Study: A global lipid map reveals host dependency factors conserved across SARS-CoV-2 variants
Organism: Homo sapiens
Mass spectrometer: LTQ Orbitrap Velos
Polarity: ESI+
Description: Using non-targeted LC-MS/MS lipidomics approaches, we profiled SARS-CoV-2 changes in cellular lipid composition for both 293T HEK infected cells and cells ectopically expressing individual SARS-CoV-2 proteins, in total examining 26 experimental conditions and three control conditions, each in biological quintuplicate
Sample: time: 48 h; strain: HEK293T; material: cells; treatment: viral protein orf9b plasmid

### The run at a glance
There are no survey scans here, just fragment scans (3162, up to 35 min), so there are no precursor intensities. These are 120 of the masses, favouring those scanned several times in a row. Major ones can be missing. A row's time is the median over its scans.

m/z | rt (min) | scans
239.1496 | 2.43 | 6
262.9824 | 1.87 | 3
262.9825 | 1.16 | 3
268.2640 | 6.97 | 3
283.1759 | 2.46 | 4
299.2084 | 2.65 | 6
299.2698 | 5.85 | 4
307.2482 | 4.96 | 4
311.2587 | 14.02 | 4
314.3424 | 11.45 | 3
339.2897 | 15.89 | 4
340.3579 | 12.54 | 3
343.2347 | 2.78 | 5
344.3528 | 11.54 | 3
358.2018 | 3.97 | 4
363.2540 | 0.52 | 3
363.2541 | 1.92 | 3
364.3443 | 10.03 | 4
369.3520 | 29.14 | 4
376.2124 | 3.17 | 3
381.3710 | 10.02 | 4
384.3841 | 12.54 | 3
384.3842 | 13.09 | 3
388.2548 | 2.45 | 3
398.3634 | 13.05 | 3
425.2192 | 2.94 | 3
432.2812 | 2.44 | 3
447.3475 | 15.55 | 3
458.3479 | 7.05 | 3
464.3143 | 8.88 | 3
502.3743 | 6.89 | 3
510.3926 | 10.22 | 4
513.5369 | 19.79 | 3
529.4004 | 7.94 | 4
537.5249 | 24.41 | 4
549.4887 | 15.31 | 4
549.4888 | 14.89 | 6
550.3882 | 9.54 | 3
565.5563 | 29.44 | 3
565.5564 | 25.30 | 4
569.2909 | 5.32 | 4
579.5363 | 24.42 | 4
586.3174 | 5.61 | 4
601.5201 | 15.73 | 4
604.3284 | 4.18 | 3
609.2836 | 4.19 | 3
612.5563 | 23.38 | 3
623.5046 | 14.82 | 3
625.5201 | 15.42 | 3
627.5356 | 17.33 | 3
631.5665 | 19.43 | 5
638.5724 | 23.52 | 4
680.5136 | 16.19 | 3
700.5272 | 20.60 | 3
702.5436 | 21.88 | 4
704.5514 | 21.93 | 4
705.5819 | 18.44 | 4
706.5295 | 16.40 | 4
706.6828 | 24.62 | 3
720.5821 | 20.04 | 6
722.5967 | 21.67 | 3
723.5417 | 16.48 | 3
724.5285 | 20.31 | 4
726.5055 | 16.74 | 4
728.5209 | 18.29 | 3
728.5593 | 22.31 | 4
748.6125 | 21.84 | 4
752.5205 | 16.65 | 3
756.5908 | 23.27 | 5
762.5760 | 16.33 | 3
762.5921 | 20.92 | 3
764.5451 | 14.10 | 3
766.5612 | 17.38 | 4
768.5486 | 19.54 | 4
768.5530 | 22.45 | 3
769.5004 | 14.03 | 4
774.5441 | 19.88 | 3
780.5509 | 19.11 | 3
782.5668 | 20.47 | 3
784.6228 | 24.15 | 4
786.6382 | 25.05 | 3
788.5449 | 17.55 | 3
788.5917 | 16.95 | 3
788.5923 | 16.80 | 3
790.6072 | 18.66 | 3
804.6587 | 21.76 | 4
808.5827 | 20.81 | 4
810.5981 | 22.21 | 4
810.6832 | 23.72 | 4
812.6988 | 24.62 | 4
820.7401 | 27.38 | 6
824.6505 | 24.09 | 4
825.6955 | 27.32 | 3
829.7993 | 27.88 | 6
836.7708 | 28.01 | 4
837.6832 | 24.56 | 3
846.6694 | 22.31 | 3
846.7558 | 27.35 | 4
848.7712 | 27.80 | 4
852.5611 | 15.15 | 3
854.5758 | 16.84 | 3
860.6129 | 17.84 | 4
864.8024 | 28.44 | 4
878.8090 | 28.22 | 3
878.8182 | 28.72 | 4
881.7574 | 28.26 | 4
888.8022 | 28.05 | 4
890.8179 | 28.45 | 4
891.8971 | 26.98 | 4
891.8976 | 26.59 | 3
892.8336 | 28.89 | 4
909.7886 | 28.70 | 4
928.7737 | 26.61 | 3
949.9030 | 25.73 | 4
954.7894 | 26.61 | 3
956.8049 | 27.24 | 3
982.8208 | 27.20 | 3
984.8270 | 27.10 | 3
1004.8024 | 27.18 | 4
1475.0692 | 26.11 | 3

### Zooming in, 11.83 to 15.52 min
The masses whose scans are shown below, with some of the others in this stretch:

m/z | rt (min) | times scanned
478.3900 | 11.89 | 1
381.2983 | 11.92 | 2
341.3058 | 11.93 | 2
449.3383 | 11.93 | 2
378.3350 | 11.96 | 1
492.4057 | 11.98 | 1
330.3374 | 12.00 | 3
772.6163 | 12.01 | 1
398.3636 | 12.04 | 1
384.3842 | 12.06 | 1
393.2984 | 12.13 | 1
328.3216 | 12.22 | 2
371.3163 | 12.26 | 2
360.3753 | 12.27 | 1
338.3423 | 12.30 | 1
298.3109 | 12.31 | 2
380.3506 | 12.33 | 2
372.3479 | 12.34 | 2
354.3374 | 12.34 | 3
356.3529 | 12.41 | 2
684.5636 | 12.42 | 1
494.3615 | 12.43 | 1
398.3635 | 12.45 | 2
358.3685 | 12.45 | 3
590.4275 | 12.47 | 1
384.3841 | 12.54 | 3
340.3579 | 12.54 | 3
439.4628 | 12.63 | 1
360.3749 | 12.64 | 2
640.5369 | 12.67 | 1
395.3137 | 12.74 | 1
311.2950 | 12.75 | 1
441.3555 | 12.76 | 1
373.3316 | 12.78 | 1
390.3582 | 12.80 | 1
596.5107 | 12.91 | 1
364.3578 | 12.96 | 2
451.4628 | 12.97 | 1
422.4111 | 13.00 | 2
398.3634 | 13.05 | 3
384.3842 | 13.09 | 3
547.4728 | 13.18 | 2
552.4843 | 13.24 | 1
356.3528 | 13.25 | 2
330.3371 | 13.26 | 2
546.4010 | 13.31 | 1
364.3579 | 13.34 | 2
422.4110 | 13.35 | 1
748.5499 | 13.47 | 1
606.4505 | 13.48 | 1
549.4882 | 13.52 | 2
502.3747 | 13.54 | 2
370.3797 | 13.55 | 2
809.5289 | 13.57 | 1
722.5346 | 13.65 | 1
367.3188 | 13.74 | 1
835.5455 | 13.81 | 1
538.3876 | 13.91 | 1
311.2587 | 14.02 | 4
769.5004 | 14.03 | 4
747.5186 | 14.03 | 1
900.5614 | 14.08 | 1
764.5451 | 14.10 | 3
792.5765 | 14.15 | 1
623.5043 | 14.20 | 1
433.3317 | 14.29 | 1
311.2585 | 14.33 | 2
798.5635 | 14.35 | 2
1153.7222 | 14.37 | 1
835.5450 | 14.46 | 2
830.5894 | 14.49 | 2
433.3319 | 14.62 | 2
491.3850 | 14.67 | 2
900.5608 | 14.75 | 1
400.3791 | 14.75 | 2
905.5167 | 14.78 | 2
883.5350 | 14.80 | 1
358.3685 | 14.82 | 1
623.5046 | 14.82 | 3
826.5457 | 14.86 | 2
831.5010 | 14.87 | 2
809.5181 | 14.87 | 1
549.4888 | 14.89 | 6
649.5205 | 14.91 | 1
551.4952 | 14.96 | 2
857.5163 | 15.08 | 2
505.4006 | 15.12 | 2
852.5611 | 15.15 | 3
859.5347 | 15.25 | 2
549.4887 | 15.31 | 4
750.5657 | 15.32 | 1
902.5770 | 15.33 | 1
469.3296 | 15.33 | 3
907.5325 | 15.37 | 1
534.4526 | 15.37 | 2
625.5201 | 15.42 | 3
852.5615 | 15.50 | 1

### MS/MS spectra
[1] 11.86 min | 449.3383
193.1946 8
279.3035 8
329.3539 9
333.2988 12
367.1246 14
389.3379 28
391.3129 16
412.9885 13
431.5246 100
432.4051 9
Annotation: Tentative composition C26H45N2O4+. This scan alone may not settle the call. Much of the strong signal is not assigned to this ion.

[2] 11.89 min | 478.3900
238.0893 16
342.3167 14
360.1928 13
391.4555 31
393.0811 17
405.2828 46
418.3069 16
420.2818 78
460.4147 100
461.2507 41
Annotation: Tentative composition C29H52NO4+. Much of the strong signal is not assigned to this ion.

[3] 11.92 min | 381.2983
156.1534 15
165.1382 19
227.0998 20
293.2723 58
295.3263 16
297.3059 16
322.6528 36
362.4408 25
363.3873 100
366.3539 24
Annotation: Tentative composition C21H42NaO4+. This ion alone may not settle the call. Much of the strong signal is not assigned to this ion.

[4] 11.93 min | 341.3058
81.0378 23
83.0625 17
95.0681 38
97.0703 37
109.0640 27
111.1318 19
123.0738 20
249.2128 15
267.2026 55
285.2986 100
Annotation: Tentative composition C21H41O3+. This scan alone may not settle the call. Much of the strong signal is not assigned to this ion.

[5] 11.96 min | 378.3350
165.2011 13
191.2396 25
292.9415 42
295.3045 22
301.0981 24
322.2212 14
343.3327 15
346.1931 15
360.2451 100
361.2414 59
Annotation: Tentative composition C22H45NNaO2+. This ion alone may not settle the call. Much of the strong signal is not assigned to this ion.

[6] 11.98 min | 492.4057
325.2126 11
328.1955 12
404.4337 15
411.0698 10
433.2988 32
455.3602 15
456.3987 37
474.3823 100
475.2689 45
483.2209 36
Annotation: Tentative composition C30H54NO4+. This scan alone may not settle the call. Much of the strong signal is not assigned to this ion.

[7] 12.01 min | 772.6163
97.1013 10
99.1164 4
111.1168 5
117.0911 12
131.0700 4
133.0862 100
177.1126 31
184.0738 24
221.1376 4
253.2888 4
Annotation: [M+NH4]+ of C40H82O12; a weak lead is CCCCCCCCCCCCCCCCCCOCCOCCOCCOCCOCCOCCOCCOCCOCCOCCOCCO or something close to it. Estimated probability 0.60. Likely class: Organooxygen compounds.
Peak formulas, by exact mass:
  97.1013 C7H13+
  99.1164 C7H15+
  111.1168 C8H15+
  117.0911 C6H13O2+
  133.0862 C6H13O3+
  177.1126 C8H17O4+
  253.2888 C18H37+

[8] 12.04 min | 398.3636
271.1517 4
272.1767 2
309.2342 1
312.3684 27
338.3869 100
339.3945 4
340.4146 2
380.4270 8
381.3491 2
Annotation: Tentative composition C24H48NO3+. This scan alone may not settle the call. Much of the strong signal is not assigned to this ion.

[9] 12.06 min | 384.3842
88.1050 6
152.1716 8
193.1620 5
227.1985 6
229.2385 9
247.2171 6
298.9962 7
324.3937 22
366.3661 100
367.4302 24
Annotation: Tentative composition C24H50NO2+. Much of the strong signal is not assigned to this ion.

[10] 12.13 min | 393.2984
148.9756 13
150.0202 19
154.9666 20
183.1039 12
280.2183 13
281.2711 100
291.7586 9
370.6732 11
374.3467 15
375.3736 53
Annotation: Ion formula C22H42NaO4+; adduct and structure open. This ion alone may not settle the call. Much of the strong signal is not assigned to this ion.

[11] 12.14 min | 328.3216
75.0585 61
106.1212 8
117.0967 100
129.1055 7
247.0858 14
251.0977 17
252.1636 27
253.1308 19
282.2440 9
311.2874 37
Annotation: Ion formula C20H42NO2+; adduct and structure open. Much of the strong signal is not assigned to this ion.

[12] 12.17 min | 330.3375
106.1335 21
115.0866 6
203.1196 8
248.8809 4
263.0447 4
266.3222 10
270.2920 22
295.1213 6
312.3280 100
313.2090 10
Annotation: Tentative composition C20H44NO2+.

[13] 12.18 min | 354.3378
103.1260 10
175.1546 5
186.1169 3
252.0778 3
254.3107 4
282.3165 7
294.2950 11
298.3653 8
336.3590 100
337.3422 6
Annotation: Tentative composition C22H44NO2+. This scan alone may not settle the call. Much of the strong signal is not assigned to this ion.

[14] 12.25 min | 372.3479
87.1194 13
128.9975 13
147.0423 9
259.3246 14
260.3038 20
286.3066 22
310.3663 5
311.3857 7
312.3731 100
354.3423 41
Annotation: Tentative composition C22H46NO3+. Much of the strong signal is not assigned to this ion.

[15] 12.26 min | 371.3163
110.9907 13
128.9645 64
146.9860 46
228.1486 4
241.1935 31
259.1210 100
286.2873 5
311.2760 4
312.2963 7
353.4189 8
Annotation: Ion formula C22H43O4+; adduct and structure open. This scan alone may not settle the call. Much of the strong signal is not assigned to this ion.

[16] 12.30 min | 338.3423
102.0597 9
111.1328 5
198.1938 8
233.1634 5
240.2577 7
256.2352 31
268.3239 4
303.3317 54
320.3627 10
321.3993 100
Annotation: Ion formula C22H44NO+; adduct and structure open. This scan alone may not settle the call. Much of the strong signal is not assigned to this ion.

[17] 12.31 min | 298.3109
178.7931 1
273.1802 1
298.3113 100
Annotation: Tentative composition C19H40NO+. This scan alone may not settle the call.

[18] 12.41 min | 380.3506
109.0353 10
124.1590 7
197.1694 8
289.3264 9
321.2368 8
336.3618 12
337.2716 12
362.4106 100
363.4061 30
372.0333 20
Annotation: Tentative composition C22H47NNaO2+. This ion alone may not settle the call. Much of the strong signal is not assigned to this ion.

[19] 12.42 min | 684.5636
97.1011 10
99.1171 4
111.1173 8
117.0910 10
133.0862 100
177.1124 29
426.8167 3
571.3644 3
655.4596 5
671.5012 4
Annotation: [M+NH4]+ of C36H74O10; a weak lead is CCCCCCCCCCCCCCCCCCOCCOCCOCCOCCOCCOCCOCCOCCOCCO or something close to it. Estimated probability 0.61.
Peak formulas, by exact mass:
  97.1011 C7H13+
  111.1173 C8H15+
  117.0910 C6H13O2+

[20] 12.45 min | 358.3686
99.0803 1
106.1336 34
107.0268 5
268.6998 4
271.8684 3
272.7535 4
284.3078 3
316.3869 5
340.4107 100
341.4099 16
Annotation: Tentative composition C22H48NO2+. Much of the strong signal is not assigned to this ion.

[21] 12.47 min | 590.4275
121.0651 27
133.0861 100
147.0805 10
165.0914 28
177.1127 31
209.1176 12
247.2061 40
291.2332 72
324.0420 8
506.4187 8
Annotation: [M+NH4]+ of C31H56O9; a weak lead is CCCCCCCCCc1ccc(OCCOCCOCCOCCOCCOCCOCCOCCO)cc1 or something close to it. Estimated probability 0.52.
Peak formulas, by exact mass:
  121.0651 C8H9O+
  147.0805 C10H11O+
  165.0914 C10H13O2+
  209.1176 C12H17O3+
  247.2061 C17H27O+
  291.2332 C19H31O2+
Candidates for C31H56O9 [M+NH4]+, with the chance of each:
  CCCCCCCCCc1ccc(OCCOCCOCCOCCOCCOCCOCCOCCO)cc1 0.33
  CCC(C)CCC(CC)c1ccc(OCCOCCOCCOCCOCCOCCOCCOCCO)cc1 0.04
  CCCCCCC(C)(C)c1ccc(OCCOCCOCCOCCOCCOCCOCCOCCO)cc1 0.04
  CCCCC(CCCC)c1ccc(OCCOCCOCCOCCOCCOCCOCCOCCO)cc1 0.03
  other 0.56

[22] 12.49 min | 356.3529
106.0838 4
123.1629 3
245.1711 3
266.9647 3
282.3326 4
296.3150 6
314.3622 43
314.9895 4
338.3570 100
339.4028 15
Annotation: Tentative composition C22H46NO2+. Much of the strong signal is not assigned to this ion.

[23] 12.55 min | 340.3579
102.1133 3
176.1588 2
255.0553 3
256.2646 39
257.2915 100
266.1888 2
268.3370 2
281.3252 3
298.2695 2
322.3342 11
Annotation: Tentative composition C22H46NO+. This scan alone may not settle the call. Much of the strong signal is not assigned to this ion.

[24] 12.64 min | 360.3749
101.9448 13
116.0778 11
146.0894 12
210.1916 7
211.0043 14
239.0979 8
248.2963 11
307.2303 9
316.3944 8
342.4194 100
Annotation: Tentative composition C22H48NO2+. What was isolated is the M+2 isotope of that ion.

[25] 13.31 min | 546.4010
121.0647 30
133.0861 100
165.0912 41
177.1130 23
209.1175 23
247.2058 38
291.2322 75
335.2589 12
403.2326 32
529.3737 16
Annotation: [M+NH4]+ of C29H52O8; a weak lead is CCCCCCCCCc1ccc(OCCOCCOCCOCCOCCOCCOCCO)cc1 or something close to it. Estimated probability 0.51.
Peak formulas, by exact mass:
  121.0647 C8H9O+
  165.0912 C10H13O2+
  209.1175 C12H17O3+
  247.2058 C17H27O+
  291.2322 C19H31O2+
  403.2326 C20H35O8+
  529.3737 C29H53O8+ (NH3 lost)
Candidates for C29H52O8 [M+NH4]+, with the chance of each:
  CCCCCCCCCc1ccc(OCCOCCOCCOCCOCCOCCOCCO)cc1 0.21
  CCCCCCC(C)(C)c1ccc(OCCOCCOCCOCCOCCOCCOCCO)cc1 0.17
  other 0.62

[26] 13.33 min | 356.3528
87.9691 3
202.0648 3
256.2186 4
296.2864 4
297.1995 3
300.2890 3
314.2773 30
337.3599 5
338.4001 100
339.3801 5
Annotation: Tentative composition C22H46NO2+. Much of the strong signal is not assigned to this ion.

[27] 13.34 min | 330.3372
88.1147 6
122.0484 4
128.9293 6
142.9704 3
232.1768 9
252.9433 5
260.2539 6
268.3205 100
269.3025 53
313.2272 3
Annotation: Ion formula C20H44NO2+; adduct and structure open. This scan alone may not settle the call.

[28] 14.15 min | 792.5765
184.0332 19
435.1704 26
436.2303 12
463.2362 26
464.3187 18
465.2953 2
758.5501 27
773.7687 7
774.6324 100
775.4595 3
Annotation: Tentative composition C42H83NO10P+.

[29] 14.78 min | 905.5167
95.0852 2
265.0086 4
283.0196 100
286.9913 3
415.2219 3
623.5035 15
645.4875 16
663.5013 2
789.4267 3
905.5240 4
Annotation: [M+Na]+ of PI 38:6, C47H79O13P. Estimated probability 0.96.
Peak formulas, by exact mass:
  283.0196 C6H13NaO9P+
  905.5240 precursor

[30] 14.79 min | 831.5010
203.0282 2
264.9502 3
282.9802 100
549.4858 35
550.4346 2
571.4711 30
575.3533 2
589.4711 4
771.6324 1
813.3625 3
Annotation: Tentative composition C41H77NaO13P+. This scan alone may not settle the call.

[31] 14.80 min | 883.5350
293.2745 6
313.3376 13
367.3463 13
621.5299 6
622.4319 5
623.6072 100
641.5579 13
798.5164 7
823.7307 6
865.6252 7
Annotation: Comes out with scan 29, and the two masses fit one molecule, C47H79O13P, as [M+Na]+ there and [M+H]+ here. So this ion is probably C47H80O13P+.

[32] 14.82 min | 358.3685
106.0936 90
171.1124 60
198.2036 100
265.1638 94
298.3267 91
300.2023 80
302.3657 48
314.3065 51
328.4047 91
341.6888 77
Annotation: Tentative composition C22H48NO2+.

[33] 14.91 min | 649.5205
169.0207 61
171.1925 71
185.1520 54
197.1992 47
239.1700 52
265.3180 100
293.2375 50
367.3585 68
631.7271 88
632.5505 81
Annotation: Tentative composition C43H69O4+. This scan alone may not settle the call. Much of the strong signal is not assigned to this ion.

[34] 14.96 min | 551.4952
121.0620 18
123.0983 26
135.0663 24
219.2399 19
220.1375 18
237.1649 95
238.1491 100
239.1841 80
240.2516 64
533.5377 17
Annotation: Low-mass fragments fit 135.0663 C6H7N4+. Formula: undetermined. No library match.

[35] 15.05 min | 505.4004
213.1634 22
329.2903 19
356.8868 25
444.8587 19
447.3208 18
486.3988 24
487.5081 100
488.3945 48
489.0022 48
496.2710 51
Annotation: Tentative composition C30H53N2O4+. This scan alone may not settle the call. Much of the strong signal is not assigned to this ion.

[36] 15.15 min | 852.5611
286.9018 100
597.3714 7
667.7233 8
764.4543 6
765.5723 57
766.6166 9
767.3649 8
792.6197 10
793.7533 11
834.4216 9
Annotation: Tentative composition C43H83NO13P+. This ion alone may not settle the call. Much of the strong signal is not assigned to this ion.

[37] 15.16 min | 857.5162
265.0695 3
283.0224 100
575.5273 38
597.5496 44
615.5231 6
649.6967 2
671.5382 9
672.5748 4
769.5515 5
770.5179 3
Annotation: A weak lead: PI 34:2, C43H79O13P, [M+Na]+. Estimated probability 0.68.
Peak formulas, by exact mass:
  575.5273 C34H71O6+

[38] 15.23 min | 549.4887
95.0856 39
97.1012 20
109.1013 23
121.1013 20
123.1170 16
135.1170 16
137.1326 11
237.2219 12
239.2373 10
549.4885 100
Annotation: Ion formula C35H65O4+; adduct and structure open. Estimated probability 0.99. Likely class: Glycerolipids.
Peak formulas, by exact mass:
  95.0856 C7H11+
  97.1012 C7H13+
  109.1013 C8H13+
  121.1013 C9H13+
  123.1170 C9H15+
  135.1170 C10H15+
  137.1326 C10H17+
  237.2219 C16H29O+
  239.2373 C16H31O+
  549.4885 precursor

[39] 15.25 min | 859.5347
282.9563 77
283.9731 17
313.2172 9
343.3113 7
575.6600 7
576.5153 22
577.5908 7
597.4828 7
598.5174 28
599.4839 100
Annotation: Tentative composition C50H76NaO10+. This scan alone may not settle the call. Estimated probability 0.84.
Peak formulas, by exact mass:
  313.2172 C21H29O2+
  599.4839 C42H63O2+

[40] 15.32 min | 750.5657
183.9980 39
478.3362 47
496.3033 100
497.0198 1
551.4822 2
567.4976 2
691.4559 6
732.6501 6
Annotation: Tentative composition C40H81NO9P+. This scan alone may not settle the call. Estimated probability 0.82.
Peak formulas, by exact mass:
  496.3033 C23H47NO8P+

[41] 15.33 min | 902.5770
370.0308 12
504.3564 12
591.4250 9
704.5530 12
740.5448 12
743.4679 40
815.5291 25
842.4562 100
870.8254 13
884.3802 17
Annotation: Tentative composition C47H85NO13P+. This scan alone may not settle the call.

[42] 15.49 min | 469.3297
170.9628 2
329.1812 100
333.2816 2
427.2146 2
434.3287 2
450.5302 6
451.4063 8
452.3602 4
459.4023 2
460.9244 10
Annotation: Tentative composition C28H46NaO4+. This ion alone may not settle the call. Much of the strong signal is not assigned to this ion.

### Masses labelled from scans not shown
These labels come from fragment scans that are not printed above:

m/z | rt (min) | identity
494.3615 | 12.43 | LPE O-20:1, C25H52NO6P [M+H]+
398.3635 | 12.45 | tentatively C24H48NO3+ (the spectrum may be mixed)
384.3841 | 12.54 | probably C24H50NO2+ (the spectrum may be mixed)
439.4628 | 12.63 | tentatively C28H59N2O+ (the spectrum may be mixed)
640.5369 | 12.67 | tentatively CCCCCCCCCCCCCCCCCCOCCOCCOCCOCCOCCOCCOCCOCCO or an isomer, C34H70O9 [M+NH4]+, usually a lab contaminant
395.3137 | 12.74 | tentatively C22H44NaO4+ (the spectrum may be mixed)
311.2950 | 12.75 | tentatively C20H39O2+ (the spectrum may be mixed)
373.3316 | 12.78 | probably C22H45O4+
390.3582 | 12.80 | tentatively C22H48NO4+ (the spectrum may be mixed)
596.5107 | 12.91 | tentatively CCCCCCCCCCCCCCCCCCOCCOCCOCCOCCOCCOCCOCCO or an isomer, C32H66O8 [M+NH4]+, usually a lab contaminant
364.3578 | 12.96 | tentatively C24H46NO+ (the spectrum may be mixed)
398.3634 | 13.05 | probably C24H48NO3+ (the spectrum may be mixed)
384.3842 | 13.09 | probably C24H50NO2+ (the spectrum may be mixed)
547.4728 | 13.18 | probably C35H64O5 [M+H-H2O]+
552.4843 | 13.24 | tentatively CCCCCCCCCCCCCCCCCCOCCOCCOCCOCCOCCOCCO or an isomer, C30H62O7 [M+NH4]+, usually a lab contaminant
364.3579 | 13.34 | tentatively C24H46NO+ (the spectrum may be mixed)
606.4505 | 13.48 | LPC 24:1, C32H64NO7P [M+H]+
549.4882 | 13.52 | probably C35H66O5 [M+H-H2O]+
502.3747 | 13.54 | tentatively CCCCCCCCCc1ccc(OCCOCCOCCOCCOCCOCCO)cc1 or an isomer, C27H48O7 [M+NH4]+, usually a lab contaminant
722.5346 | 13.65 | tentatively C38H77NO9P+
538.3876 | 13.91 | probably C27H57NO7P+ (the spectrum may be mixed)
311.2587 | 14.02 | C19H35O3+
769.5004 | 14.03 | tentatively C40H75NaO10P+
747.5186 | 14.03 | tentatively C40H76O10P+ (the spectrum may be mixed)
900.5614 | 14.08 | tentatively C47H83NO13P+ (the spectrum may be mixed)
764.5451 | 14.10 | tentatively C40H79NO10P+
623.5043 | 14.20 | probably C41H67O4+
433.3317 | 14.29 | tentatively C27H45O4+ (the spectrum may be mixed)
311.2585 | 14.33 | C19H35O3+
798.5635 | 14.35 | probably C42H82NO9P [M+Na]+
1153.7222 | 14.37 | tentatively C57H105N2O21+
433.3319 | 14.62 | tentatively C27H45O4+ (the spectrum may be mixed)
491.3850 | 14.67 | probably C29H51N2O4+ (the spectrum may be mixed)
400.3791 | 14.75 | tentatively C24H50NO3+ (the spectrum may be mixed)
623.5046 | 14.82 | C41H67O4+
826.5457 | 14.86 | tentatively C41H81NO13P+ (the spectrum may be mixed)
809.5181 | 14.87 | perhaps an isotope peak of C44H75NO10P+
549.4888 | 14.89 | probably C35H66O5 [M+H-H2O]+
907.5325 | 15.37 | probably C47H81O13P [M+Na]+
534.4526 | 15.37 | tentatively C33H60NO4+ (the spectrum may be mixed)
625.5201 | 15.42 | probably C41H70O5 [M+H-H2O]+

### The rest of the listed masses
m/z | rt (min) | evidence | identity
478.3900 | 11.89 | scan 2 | tentatively C29H52NO4+ (the spectrum may be mixed)
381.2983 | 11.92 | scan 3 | tentatively C21H42NaO4+ (the spectrum may be mixed)
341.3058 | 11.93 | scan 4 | tentatively C21H41O3+ (the spectrum may be mixed)
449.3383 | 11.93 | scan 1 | tentatively C26H45N2O4+ (the spectrum may be mixed)
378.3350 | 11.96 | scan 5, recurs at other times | tentatively C22H45NNaO2+ (the spectrum may be mixed) (perhaps background, or a peak's tail)
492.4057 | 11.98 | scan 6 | tentatively C30H54NO4+ (the spectrum may be mixed)
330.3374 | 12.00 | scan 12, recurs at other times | tentatively C20H44NO2+ (perhaps background, or a peak's tail)
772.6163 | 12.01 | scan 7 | tentatively CCCCCCCCCCCCCCCCCCOCCOCCOCCOCCOCCOCCOCCOCCOCCOCCOCCO or an isomer, C40H82O12 [M+NH4]+, usually a lab contaminant
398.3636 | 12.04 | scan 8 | tentatively C24H48NO3+ (the spectrum may be mixed)
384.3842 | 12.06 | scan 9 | tentatively C24H50NO2+ (the spectrum may be mixed)
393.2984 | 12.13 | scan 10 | probably C22H42NaO4+ (the spectrum may be mixed)
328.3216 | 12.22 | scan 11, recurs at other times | probably C20H42NO2+ (the spectrum may be mixed) (perhaps background, or a peak's tail)
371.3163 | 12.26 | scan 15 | probably C22H43O4+ (the spectrum may be mixed)
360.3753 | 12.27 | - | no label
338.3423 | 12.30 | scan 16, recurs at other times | probably C22H44NO+ (the spectrum may be mixed) (perhaps background, or a peak's tail)
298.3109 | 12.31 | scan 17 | tentatively C19H40NO+
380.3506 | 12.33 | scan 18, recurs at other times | tentatively C22H47NNaO2+ (the spectrum may be mixed) (perhaps background, or a peak's tail)
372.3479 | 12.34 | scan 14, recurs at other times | tentatively C22H46NO3+ (the spectrum may be mixed) (perhaps background, or a peak's tail)
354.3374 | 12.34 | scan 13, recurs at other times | tentatively C22H44NO2+ (the spectrum may be mixed) (perhaps background, or a peak's tail)
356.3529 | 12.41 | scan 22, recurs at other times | tentatively C22H46NO2+ (the spectrum may be mixed) (perhaps background, or a peak's tail)
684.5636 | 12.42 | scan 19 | tentatively CCCCCCCCCCCCCCCCCCOCCOCCOCCOCCOCCOCCOCCOCCOCCO or an isomer, C36H74O10 [M+NH4]+, usually a lab contaminant
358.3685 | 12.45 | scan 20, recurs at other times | tentatively C22H48NO2+ (the spectrum may be mixed) (perhaps background, or a peak's tail)
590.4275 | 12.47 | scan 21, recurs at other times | tentatively CCCCCCCCCc1ccc(OCCOCCOCCOCCOCCOCCOCCOCCO)cc1 or an isomer, C31H56O9 [M+NH4]+, usually a lab contaminant (perhaps background, or a peak's tail)
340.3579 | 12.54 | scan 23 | tentatively C22H46NO+ (the spectrum may be mixed)
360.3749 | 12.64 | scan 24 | perhaps an isotope peak of C22H48NO2+
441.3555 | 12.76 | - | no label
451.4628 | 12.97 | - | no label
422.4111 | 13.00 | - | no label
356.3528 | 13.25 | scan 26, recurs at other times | tentatively C22H46NO2+ (the spectrum may be mixed) (perhaps background, or a peak's tail)
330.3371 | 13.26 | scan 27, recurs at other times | probably C20H44NO2+ (perhaps background, or a peak's tail)
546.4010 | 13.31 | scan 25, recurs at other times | tentatively CCCCCCCCCc1ccc(OCCOCCOCCOCCOCCOCCOCCO)cc1 or an isomer, C29H52O8 [M+NH4]+, usually a lab contaminant (perhaps background, or a peak's tail)
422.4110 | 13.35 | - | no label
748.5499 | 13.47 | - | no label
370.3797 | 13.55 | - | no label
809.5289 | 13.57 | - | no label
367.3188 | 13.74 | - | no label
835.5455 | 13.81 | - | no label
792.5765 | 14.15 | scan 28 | tentatively C42H83NO10P+
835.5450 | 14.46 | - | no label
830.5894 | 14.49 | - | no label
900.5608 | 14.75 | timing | probably [M+NH4]+ of the molecule that gives 905.5167 (PI 38:6)
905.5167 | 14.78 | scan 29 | PI 38:6, C47H79O13P [M+Na]+
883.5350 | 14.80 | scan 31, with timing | probably [M+H]+ of the molecule that gives 905.5167 (PI 38:6)
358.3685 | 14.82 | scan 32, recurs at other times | tentatively C22H48NO2+ (perhaps background, or a peak's tail)
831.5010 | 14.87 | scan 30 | tentatively C41H77NaO13P+
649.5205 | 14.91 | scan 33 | tentatively C43H69O4+ (the spectrum may be mixed)
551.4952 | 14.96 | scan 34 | no label
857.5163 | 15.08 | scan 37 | tentatively PI 34:2, C43H79O13P [M+Na]+
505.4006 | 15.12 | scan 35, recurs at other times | tentatively C30H53N2O4+ (the spectrum may be mixed) (perhaps background, or a peak's tail)
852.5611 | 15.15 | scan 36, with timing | probably [M+NH4]+ of the molecule that gives 857.5163 (tentatively PI 34:2)
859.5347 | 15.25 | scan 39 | tentatively C50H76NaO10+
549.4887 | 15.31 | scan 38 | C35H65O4+
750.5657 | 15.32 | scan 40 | tentatively C40H81NO9P+
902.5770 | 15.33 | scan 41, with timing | probably [M+NH4]+ of the molecule that gives 907.5325 (C47H81O13P)
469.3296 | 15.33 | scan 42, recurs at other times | tentatively C28H46NaO4+ (the spectrum may be mixed) (perhaps background, or a peak's tail)
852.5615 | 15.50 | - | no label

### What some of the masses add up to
- At 14.78 min, 3 masses probably come from one molecule, PI 38:6 (C47H79O13P): 905.5167 [M+Na]+, 883.5350 [M+H]+ and 900.5608 [M+NH4]+.
- At 15.08 min, 2 masses probably come from one molecule, tentatively PI 34:2 (C43H79O13P): 857.5163 [M+Na]+ and 852.5611 [M+NH4]+.
- At 15.37 min, 2 masses probably come from one molecule, C47H81O13P: 907.5325 [M+Na]+ and 902.5770 [M+NH4]+.